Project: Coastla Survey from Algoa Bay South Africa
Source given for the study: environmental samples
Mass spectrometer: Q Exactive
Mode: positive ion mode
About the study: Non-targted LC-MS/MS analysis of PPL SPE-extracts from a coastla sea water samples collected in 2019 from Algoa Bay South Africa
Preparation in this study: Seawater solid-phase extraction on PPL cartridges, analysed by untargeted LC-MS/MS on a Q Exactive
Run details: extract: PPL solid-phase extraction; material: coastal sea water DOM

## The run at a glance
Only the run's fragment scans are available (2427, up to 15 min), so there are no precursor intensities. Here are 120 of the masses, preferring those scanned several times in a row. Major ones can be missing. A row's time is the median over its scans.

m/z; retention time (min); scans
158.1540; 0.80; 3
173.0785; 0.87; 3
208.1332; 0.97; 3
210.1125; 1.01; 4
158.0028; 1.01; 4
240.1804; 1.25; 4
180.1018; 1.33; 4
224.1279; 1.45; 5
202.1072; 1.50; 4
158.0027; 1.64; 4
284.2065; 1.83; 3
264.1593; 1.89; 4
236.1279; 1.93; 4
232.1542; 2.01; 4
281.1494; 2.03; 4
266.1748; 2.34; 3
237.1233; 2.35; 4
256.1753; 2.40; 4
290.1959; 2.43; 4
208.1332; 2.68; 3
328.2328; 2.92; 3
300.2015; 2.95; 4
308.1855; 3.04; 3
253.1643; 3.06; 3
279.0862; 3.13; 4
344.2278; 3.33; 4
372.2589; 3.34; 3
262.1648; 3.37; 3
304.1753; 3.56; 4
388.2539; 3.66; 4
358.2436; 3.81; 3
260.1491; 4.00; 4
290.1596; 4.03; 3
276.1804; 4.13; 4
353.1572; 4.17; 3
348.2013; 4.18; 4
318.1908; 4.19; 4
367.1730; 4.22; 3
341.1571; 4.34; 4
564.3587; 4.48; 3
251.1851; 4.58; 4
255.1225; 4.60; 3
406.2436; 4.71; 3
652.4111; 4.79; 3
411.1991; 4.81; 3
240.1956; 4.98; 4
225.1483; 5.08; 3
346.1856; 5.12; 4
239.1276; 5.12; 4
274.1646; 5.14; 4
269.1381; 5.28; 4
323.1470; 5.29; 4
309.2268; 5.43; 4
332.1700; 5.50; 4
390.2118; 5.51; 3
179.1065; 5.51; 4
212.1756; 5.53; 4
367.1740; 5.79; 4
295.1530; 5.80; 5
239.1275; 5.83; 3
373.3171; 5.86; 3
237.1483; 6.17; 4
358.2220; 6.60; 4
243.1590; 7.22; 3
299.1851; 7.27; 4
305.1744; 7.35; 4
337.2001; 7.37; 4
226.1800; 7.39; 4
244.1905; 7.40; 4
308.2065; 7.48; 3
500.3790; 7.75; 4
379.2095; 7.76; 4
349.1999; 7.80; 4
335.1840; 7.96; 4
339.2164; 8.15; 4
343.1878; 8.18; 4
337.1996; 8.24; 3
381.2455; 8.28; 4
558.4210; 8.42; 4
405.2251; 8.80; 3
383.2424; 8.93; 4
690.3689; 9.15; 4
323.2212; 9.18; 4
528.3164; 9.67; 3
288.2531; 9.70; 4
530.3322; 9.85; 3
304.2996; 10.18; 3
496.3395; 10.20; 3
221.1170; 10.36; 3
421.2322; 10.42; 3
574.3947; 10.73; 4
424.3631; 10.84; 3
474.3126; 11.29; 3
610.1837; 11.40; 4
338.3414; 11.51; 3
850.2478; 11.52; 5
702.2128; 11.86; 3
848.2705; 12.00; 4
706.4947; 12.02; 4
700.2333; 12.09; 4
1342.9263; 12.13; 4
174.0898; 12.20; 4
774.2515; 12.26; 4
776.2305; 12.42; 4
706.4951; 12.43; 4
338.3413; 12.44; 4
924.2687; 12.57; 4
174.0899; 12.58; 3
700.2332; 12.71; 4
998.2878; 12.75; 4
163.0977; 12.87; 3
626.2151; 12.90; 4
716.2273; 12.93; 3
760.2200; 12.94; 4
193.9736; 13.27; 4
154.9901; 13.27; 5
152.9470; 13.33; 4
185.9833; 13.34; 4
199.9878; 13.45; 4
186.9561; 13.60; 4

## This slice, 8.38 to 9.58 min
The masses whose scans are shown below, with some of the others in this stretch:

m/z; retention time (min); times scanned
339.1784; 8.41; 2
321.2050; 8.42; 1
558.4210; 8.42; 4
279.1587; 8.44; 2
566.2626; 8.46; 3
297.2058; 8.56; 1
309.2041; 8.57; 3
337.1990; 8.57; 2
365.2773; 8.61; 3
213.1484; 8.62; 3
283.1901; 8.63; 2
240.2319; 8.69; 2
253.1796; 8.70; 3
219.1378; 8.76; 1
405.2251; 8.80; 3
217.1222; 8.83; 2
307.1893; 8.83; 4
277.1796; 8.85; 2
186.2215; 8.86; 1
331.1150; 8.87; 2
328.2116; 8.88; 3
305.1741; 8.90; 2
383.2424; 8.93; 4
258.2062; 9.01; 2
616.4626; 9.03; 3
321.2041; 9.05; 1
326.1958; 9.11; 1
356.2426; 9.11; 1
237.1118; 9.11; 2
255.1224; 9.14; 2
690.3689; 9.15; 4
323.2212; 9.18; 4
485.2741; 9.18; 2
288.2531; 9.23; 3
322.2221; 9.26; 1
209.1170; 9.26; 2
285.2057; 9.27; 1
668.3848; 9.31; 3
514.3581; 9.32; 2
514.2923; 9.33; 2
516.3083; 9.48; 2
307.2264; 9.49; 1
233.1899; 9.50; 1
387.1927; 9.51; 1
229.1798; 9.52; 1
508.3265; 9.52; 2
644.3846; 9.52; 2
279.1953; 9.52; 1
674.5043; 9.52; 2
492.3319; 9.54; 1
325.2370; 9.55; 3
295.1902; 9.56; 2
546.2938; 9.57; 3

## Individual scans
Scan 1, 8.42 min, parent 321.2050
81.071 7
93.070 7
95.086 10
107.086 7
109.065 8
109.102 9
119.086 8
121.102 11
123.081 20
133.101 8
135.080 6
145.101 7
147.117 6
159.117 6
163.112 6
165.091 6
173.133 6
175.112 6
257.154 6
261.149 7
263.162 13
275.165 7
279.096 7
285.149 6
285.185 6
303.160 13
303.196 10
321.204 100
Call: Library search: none. No confident formula. Losses from the precursor: H2O to 303.196, 2 H2O to 285.185, C2H6O to 275.165. Fragments with one fitting formula: 173.133 C13H17+, 163.112 C11H15O+, 159.117 C12H15+, 147.117 C11H15+, 145.101 C11H13+, 135.080 C9H11O+, 133.101 C10H13+, 119.086 C9H11+, 109.102 C8H13+, 109.065 C7H9O+, 107.086 C8H11+, 95.086 C7H11+, 93.070 C7H9+, 81.071 C6H9+.

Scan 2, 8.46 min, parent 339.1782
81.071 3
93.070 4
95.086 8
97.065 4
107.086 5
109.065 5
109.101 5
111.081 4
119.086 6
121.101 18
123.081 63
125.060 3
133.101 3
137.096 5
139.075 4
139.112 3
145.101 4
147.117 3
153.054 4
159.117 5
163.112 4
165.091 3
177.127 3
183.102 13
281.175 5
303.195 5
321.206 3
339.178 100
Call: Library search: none. No confident formula. Fragments with one fitting formula: 163.112 C11H15O+, 159.117 C12H15+, 145.101 C11H13+, 139.112 C9H15O+, 137.096 C9H13O+, 119.086 C9H11+, 111.081 C7H11O+, 109.101 C8H13+, 109.065 C7H9O+, 107.086 C8H11+, 97.065 C6H9O+, 95.086 C7H11+, 93.070 C7H9+.

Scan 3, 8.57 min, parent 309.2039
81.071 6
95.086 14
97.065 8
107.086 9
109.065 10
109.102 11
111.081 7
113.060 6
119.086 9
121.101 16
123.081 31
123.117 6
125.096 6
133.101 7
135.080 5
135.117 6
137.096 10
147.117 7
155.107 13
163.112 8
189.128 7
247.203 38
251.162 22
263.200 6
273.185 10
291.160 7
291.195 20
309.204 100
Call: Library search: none. Tentative formulas, best first: C16H30NaO4+, score 0.14. Losses from the precursor: H2O to 291.195, CH2O2 to 263.200. Fragments with one fitting formula: 155.107 C9H15O2+, 125.096 C8H13O+, 123.117 C9H15+, 113.060 C6H9O2+, 111.081 C7H11O+, 109.102 C8H13+, 109.065 C7H9O+, 107.086 C8H11+, 97.065 C6H9O+, 95.086 C7H11+, 81.071 C6H9+.

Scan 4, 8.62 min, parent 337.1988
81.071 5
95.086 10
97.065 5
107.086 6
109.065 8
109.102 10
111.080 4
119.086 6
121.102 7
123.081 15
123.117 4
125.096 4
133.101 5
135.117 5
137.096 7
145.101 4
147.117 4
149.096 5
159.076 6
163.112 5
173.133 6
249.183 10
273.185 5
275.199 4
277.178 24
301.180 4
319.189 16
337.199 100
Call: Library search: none. No confident formula. Losses from the precursor: H2O to 319.189, C2H4O2 to 277.178. Fragments with one fitting formula: 173.133 C13H17+, 147.117 C11H15+, 145.101 C11H13+, 137.096 C9H13O+, 135.117 C10H15+, 133.101 C10H13+, 125.096 C8H13O+, 123.117 C9H15+, 119.086 C9H11+, 111.080 C7H11O+, 109.102 C8H13+, 109.065 C7H9O+, 107.086 C8H11+, 97.065 C6H9O+, 95.086 C7H11+.

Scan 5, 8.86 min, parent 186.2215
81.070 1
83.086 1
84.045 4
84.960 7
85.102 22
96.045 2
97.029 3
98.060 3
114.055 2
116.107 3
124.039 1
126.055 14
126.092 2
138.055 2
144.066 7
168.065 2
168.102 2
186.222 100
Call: The ion is C12H28N+.

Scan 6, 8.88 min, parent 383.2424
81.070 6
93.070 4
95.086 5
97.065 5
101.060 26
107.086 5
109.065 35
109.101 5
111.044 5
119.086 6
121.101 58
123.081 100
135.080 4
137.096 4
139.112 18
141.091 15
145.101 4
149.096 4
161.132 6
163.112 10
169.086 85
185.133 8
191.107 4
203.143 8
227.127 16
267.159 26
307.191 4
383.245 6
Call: Ion C21H35O6+, likely [M+H]+ of C21H34O6; structure open. (p = 0.85).
Peak formulas, by exact mass: 81.070 = C6H9+; 93.070 = C7H9+; 95.086 = C7H11+; 97.065 = C6H9O+; 101.060 = C5H9O2+; 107.086 = C8H11+; 109.065 = C7H9O+; 109.101 = C8H13+; 111.044 = C6H7O2+; 119.086 = C9H11+; 137.096 = C9H13O+; 139.112 = C9H15O+; 141.091 = C8H13O2+; 149.096 = C10H13O+; 161.132 = C12H17+; 163.112 = C11H15O+; 169.086 = C9H13O3+; 185.133 = C14H17+; 191.107 = C12H15O2+; 203.143 = C14H19O+; 267.159 = C15H23O4+; 307.191 = C18H27O4+ (C3H8O2 lost); 383.245 = C21H35O6+ (precursor)

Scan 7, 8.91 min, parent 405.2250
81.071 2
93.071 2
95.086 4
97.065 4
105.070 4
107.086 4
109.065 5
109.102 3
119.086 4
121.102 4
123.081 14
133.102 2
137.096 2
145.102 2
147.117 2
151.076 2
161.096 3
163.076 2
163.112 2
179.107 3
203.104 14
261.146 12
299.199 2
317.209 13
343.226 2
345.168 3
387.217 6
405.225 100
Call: Ion C21H34NaO6+, likely [M+Na]+ of C21H34O6; structure open. (p = 0.95).
Peak formulas, by exact mass: 81.071 = C6H9+; 93.071 = C7H9+; 95.086 = C7H11+; 97.065 = C6H9O+; 105.070 = C8H9+; 107.086 = C8H11+; 109.065 = C7H9O+; 109.102 = C8H13+; 119.086 = C9H11+; 133.102 = C10H13+; 137.096 = C9H13O+; 145.102 = C11H13+; 147.117 = C11H15+; 151.076 = C9H11O2+; 161.096 = C11H13O+; 163.076 = C10H11O2+; 163.112 = C11H15O+; 179.107 = C11H15O2+; 203.104 = C11H16NaO2+; 261.146 = C14H22NaO3+; 299.199 = C18H28NaO2+; 317.209 = C18H30NaO3+ (C3H4O3 lost); 343.226 = C20H32NaO3+ (CH2O3 lost); 345.168 = C18H26NaO5+ (C3H8O lost); 405.225 = C21H34NaO6+ (precursor)

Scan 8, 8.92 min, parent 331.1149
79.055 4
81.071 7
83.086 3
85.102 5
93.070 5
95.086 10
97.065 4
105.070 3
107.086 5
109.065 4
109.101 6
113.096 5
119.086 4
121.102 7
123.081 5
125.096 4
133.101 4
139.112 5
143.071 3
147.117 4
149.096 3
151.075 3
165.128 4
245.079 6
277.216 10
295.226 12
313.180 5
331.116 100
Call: Best ion formula, uncertain: C16H20NaO6+. (p = 0.60).
Peak formulas, by exact mass: 79.055 = C6H7+; 81.071 = C6H9+; 83.086 = C6H11+; 85.102 = C6H13+; 93.070 = C7H9+; 95.086 = C7H11+; 97.065 = C6H9O+; 105.070 = C8H9+; 107.086 = C8H11+; 109.065 = C7H9O+; 109.101 = C8H13+; 113.096 = C7H13O+; 119.086 = C9H11+; 125.096 = C8H13O+; 133.101 = C10H13+; 139.112 = C9H15O+; 143.071 = C7H11O3+; 147.117 = C11H15+; 149.096 = C10H13O+; 151.075 = C9H11O2+; 165.128 = C11H17O+; 245.079 = C12H14NaO4+ (C4H6O2 lost); 331.116 = C16H20NaO6+ (precursor)

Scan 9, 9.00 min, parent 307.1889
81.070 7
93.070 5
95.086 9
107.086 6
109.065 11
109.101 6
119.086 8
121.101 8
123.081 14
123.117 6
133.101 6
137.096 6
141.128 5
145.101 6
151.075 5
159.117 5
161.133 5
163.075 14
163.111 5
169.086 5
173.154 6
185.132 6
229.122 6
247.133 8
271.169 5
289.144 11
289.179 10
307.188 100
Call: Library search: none. No confident formula. Losses from the precursor: H2O to 289.179, 2 H2O to 271.169, C6H10O4 to 161.133. Fragments with one fitting formula: 173.154 C10H21O2+, 161.133 C12H17+, 145.101 C11H13+, 141.128 C9H17O+, 137.096 C9H13O+, 133.101 C10H13+, 123.117 C9H15+, 119.086 C9H11+, 109.101 C8H13+, 109.065 C7H9O+, 107.086 C8H11+, 95.086 C7H11+, 93.070 C7H9+, 81.070 C6H9+.

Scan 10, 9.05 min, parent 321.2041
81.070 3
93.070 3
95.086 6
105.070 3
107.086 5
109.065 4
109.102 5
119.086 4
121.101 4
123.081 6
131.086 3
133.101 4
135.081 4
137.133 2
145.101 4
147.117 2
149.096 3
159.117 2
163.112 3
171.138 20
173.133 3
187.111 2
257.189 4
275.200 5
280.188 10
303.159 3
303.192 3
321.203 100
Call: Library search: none. No confident formula. Losses from the precursor: CH2O2 to 275.200, CH2O2 + H2O to 257.189. Fragments with one fitting formula: 171.138 C10H19O2+, 163.112 C11H15O+, 149.096 C10H13O+, 147.117 C11H15+, 137.133 C10H17+, 119.086 C9H11+, 109.102 C8H13+, 109.065 C7H9O+, 107.086 C8H11+, 105.070 C8H9+, 95.086 C7H11+, 93.070 C7H9+, 81.070 C6H9+.

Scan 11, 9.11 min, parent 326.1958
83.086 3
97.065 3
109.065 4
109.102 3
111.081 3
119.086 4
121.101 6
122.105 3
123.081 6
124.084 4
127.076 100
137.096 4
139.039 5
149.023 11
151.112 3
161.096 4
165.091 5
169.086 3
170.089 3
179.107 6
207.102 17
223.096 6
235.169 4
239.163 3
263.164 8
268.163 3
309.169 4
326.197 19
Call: The ion is C17H28NO5+. (p = 0.99).
Peak formulas, by exact mass: 127.076 = C7H11O2+; 137.096 = C9H13O+; 139.039 = C7H7O3+; 149.023 = C8H5O3+; 165.091 = C10H13O2+; 179.107 = C11H15O2+; 207.102 = C12H15O3+; 223.096 = C12H15O4+; 235.169 = C15H23O2+ (C2H5NO3 lost); 263.164 = C16H23O3+ (CH5NO2 lost); 309.169 = C17H25O5+ (NH3 lost); 326.197 = C17H28NO5+ (precursor)

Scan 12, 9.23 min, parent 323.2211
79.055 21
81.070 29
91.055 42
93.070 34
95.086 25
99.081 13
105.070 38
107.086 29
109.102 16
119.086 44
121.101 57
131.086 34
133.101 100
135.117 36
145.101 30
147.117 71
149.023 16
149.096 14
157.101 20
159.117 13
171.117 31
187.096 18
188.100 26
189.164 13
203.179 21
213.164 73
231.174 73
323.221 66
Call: The ion is C19H31O4+. (p = 1.00).
Peak formulas, by exact mass: 79.055 = C6H7+; 81.070 = C6H9+; 91.055 = C7H7+; 93.070 = C7H9+; 95.086 = C7H11+; 99.081 = C6H11O+; 105.070 = C8H9+; 107.086 = C8H11+; 109.102 = C8H13+; 119.086 = C9H11+; 131.086 = C10H11+; 133.101 = C10H13+; 135.117 = C10H15+; 145.101 = C11H13+; 147.117 = C11H15+; 149.023 = C8H5O3+; 149.096 = C10H13O+; 157.101 = C12H13+; 159.117 = C12H15+; 171.117 = C13H15+; 187.096 = C9H15O4+; 189.164 = C14H21+; 203.179 = C15H23+; 213.164 = C16H21+; 231.174 = C16H23O+ (C3H8O3 lost); 323.221 = C19H31O4+ (precursor)

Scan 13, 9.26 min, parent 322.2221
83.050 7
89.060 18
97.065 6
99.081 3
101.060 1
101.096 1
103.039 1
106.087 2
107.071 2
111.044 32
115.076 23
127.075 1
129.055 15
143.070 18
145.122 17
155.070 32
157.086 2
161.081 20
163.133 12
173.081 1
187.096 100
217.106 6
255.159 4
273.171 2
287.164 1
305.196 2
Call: The ion is C15H32NO6+. (p = 1.00).
Peak formulas, by exact mass: 83.050 = C5H7O+; 89.060 = C4H9O2+; 97.065 = C6H9O+; 111.044 = C6H7O2+; 115.076 = C6H11O2+; 129.055 = C6H9O3+; 143.070 = C7H11O3+; 145.122 = C8H17O2+; 155.070 = C8H11O3+; 161.081 = C7H13O4+; 163.133 = C8H19O3+

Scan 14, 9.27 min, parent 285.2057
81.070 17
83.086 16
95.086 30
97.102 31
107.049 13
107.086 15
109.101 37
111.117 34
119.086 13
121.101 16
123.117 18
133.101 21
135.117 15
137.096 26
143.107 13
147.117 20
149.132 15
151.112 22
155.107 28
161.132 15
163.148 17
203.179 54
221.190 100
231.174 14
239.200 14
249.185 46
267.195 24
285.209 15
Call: The ion is C16H29O4+. (p = 0.99).
Peak formulas, by exact mass: 81.070 = C6H9+; 83.086 = C6H11+; 95.086 = C7H11+; 97.102 = C7H13+; 107.049 = C7H7O+; 107.086 = C8H11+; 109.101 = C8H13+; 111.117 = C8H15+; 119.086 = C9H11+; 123.117 = C9H15+; 133.101 = C10H13+; 135.117 = C10H15+; 137.096 = C9H13O+; 143.107 = C8H15O2+; 147.117 = C11H15+; 149.132 = C11H17+; 151.112 = C10H15O+; 155.107 = C9H15O2+; 163.148 = C12H19+; 203.179 = C15H23+; 221.190 = C15H25O+ (CH2O2 + H2O lost); 231.174 = C16H23O+ (3 H2O lost); 239.200 = C15H27O2+ (CH2O2 lost); 249.185 = C16H25O2+ (2 H2O lost); 267.195 = C16H27O3+ (H2O lost); 285.209 = C16H29O4+ (precursor)

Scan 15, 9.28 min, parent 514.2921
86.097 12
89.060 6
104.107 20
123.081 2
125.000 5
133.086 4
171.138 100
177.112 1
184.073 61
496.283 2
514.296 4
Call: Lipid: LPC 18:5 (C26H44NO7P, [M+H]+).
Peak formulas, by exact mass: 86.097 = C5H12N+; 104.107 = C5H14NO+; 125.000 = C2H6O4P+; 171.138 = C10H19O2+; 184.073 = C5H15NO4P+; 514.296 = C26H45NO7P+ (precursor)

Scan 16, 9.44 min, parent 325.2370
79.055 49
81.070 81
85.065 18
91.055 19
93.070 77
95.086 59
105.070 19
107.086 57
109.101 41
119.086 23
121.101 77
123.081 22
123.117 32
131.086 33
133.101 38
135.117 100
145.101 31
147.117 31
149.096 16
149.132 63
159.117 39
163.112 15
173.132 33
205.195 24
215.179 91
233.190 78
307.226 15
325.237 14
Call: Likely the lipid MG 16:3 (C19H32O4, [M+H]+). (p = 0.88).
Peak formulas, by exact mass: 79.055 = C6H7+; 81.070 = C6H9+; 85.065 = C5H9O+; 91.055 = C7H7+; 93.070 = C7H9+; 95.086 = C7H11+; 105.070 = C8H9+; 107.086 = C8H11+; 109.101 = C8H13+; 119.086 = C9H11+; 123.117 = C9H15+; 131.086 = C10H11+; 133.101 = C10H13+; 135.117 = C10H15+; 145.101 = C11H13+; 147.117 = C11H15+; 149.096 = C10H13O+; 149.132 = C11H17+; 159.117 = C12H15+; 163.112 = C11H15O+; 173.132 = C13H17+; 205.195 = C15H25+; 215.179 = C16H23+; 233.190 = C16H25O+ (C3H8O3 lost); 325.237 = C19H33O4+ (precursor)

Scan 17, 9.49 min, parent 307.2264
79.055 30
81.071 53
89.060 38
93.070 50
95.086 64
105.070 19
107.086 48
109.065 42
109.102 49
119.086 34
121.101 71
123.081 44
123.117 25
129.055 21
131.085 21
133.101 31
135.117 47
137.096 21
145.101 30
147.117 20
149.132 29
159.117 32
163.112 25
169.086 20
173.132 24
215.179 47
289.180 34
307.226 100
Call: Elutes with scan 16, and together they fit one molecule, C19H32O4, as [M+H]+ there and [M+H-H2O]+ here. That would make the ion C19H31O3+.
Peak formulas, by exact mass: 79.055 = C6H7+; 81.071 = C6H9+; 93.070 = C7H9+; 95.086 = C7H11+; 105.070 = C8H9+; 107.086 = C8H11+; 109.065 = C7H9O+; 109.102 = C8H13+; 119.086 = C9H11+; 123.117 = C9H15+; 129.055 = C6H9O3+; 131.085 = C10H11+; 133.101 = C10H13+; 135.117 = C10H15+; 137.096 = C9H13O+; 145.101 = C11H13+; 147.117 = C11H15+; 149.132 = C11H17+; 159.117 = C12H15+; 163.112 = C11H15O+; 169.086 = C9H13O3+; 173.132 = C13H17+; 215.179 = C16H23+ (C3H8O3 lost); 307.226 = C19H31O3+ (precursor)

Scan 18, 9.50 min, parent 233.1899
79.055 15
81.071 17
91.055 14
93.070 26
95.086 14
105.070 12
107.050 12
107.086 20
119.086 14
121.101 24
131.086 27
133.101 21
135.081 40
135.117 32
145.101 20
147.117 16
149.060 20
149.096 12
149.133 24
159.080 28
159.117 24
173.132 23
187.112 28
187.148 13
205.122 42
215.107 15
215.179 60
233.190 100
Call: The ion is C16H25O+. (p = 1.00).
Peak formulas, by exact mass: 79.055 = C6H7+; 81.071 = C6H9+; 91.055 = C7H7+; 93.070 = C7H9+; 95.086 = C7H11+; 105.070 = C8H9+; 107.050 = C7H7O+; 107.086 = C8H11+; 119.086 = C9H11+; 131.086 = C10H11+; 133.101 = C10H13+; 135.081 = C9H11O+ (C7H14 lost); 135.117 = C10H15+ (C6H10O lost); 145.101 = C11H13+ (C5H12O lost); 147.117 = C11H15+ (C5H10O lost); 149.096 = C10H13O+ (C6H12 lost); 149.133 = C11H17+ (C5H8O lost); 159.117 = C12H15+ (C4H10O lost); 173.132 = C13H17+ (C3H8O lost); 187.148 = C14H19+ (C2H6O lost); 215.179 = C16H23+ (H2O lost); 233.190 = C16H25O+ (precursor)

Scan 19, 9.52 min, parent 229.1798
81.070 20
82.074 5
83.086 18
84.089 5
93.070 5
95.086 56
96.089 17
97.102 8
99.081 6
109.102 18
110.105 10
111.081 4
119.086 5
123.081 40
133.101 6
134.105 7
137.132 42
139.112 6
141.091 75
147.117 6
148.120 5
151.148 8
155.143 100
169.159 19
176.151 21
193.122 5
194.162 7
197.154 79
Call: Ion C13H25O3+, likely [M+H]+ of C13H24O3; structure open. (p = 0.97).
Peak formulas, by exact mass: 81.070 = C6H9+; 83.086 = C6H11+; 93.070 = C7H9+; 95.086 = C7H11+; 97.102 = C7H13+; 99.081 = C6H11O+; 109.102 = C8H13+; 111.081 = C7H11O+; 119.086 = C9H11+; 133.101 = C10H13+; 137.132 = C10H17+ (C3H8O3 lost); 139.112 = C9H15O+ (C4H10O2 lost); 141.091 = C8H13O2+ (C5H12O lost); 147.117 = C11H15+; 151.148 = C11H19+ (C2H6O3 lost); 155.143 = C10H19O+ (C3H6O2 lost); 169.159 = C11H21O+ (C2H4O2 lost); 197.154 = C12H21O2+ (CH4O lost)

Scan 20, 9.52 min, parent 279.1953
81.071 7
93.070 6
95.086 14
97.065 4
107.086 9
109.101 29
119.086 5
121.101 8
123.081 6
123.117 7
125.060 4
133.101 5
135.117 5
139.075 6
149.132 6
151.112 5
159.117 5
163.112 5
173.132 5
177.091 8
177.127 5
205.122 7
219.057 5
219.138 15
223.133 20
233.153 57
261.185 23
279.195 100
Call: Level 3: related to the [M+H]+ ion of b-Caryophyllene oxide, C=C1CCC2OC2(C)CCC2C1CC2(C)C, with +C2H2O2 (+58.0055 Da). Formula C17H26O3, [M+H]+. The formula is firmer than the structure.
Peak formulas, by exact mass: 81.071 = C6H9+; 93.070 = C7H9+; 95.086 = C7H11+; 97.065 = C6H9O+; 107.086 = C8H11+; 109.101 = C8H13+; 119.086 = C9H11+; 123.117 = C9H15+; 125.060 = C7H9O2+; 133.101 = C10H13+; 135.117 = C10H15+; 139.075 = C8H11O2+; 149.132 = C11H17+; 151.112 = C10H15O+; 159.117 = C12H15+; 177.091 = C11H13O2+; 205.122 = C13H17O2+ (C4H10O lost); 219.138 = C14H19O2+ (C3H8O lost); 223.133 = C13H19O3+ (C4H8 lost); 233.153 = C15H21O2+ (C2H6O lost); 261.185 = C17H25O2+ (H2O lost); 279.195 = C17H27O3+ (precursor)

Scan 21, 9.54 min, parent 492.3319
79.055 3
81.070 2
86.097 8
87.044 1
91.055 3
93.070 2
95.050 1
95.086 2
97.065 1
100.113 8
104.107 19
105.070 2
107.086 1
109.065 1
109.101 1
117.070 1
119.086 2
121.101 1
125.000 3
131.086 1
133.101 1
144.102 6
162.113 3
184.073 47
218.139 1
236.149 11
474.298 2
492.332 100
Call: LDGTS 18:5, C28H45NO6, [M+H]+; lyso-DGTS or lyso-DGTA betaine lipid by its class-specific fragments.
Peak formulas, by exact mass: 79.055 = C6H7+; 81.070 = C6H9+; 91.055 = C7H7+; 93.070 = C7H9+; 100.113 = C6H14N+; 144.102 = C7H14NO2+; 162.113 = C7H16NO3+; 236.149 = C10H22NO5+; 492.332 = C28H46NO6+ (precursor)

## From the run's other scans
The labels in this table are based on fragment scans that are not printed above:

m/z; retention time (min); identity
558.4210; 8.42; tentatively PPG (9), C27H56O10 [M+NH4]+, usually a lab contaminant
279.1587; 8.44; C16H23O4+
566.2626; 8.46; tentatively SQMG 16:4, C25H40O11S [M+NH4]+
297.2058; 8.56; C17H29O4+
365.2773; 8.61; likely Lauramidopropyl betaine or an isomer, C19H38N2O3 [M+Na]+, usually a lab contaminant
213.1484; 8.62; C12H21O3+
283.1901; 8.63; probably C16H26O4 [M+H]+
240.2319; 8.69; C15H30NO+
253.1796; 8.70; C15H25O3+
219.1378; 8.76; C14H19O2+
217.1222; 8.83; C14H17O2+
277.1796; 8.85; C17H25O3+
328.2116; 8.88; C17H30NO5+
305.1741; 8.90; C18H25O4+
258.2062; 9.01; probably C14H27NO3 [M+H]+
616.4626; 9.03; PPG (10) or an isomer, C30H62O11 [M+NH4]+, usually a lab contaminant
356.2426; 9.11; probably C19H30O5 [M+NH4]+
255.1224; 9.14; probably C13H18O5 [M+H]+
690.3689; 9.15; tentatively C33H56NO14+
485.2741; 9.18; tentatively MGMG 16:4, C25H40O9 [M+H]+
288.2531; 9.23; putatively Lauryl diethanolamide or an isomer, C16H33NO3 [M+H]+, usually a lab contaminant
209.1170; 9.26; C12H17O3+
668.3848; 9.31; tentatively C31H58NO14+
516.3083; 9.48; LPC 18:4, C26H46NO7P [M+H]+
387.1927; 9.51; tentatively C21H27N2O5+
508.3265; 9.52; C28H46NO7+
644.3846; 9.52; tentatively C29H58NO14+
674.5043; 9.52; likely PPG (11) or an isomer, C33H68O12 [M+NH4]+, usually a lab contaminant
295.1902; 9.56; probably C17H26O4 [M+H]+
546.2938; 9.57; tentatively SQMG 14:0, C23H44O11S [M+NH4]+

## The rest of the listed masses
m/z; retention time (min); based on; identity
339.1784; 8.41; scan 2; unknown
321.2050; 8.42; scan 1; unknown
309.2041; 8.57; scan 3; unknown
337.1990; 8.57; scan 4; unknown
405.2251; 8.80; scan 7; probably C21H34O6 [M+Na]+
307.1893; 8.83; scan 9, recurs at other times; unknown (perhaps background, or a peak's tail)
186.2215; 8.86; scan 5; probably C12H28N+
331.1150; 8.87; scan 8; tentatively C16H20NaO6+
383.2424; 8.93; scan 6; probably C21H34O6 [M+H]+
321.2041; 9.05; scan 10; unknown
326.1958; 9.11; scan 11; C17H28NO5+
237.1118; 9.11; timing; probably [M+H-H2O]+ of the molecule that gives 255.1224 (C13H18O5)
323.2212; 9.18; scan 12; C19H31O4+
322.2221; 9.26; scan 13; C15H32NO6+
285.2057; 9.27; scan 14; C16H29O4+
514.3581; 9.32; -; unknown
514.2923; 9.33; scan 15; LPC 18:5, C26H44NO7P [M+H]+
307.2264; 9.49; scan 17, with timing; probably [M+H-H2O]+ of the molecule that gives 325.2370 (likely MG 16:3)
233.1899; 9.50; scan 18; C16H25O+
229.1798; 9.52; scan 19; probably C13H24O3 [M+H]+
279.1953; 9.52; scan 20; probably C17H26O3 [M+H]+
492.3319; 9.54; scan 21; LDGTS 18:5, C28H45NO6 [M+H]+
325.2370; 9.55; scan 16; likely MG 16:3, C19H32O4 [M+H]+

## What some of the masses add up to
- At 9.14 min, 2 masses probably come from one molecule, C13H18O5: 255.1224 [M+H]+ and 237.1118 [M+H-H2O]+.
- At 9.55 min, 2 masses probably come from one molecule, likely MG 16:3 (C19H32O4): 325.2370 [M+H]+ and 307.2264 [M+H-H2O]+.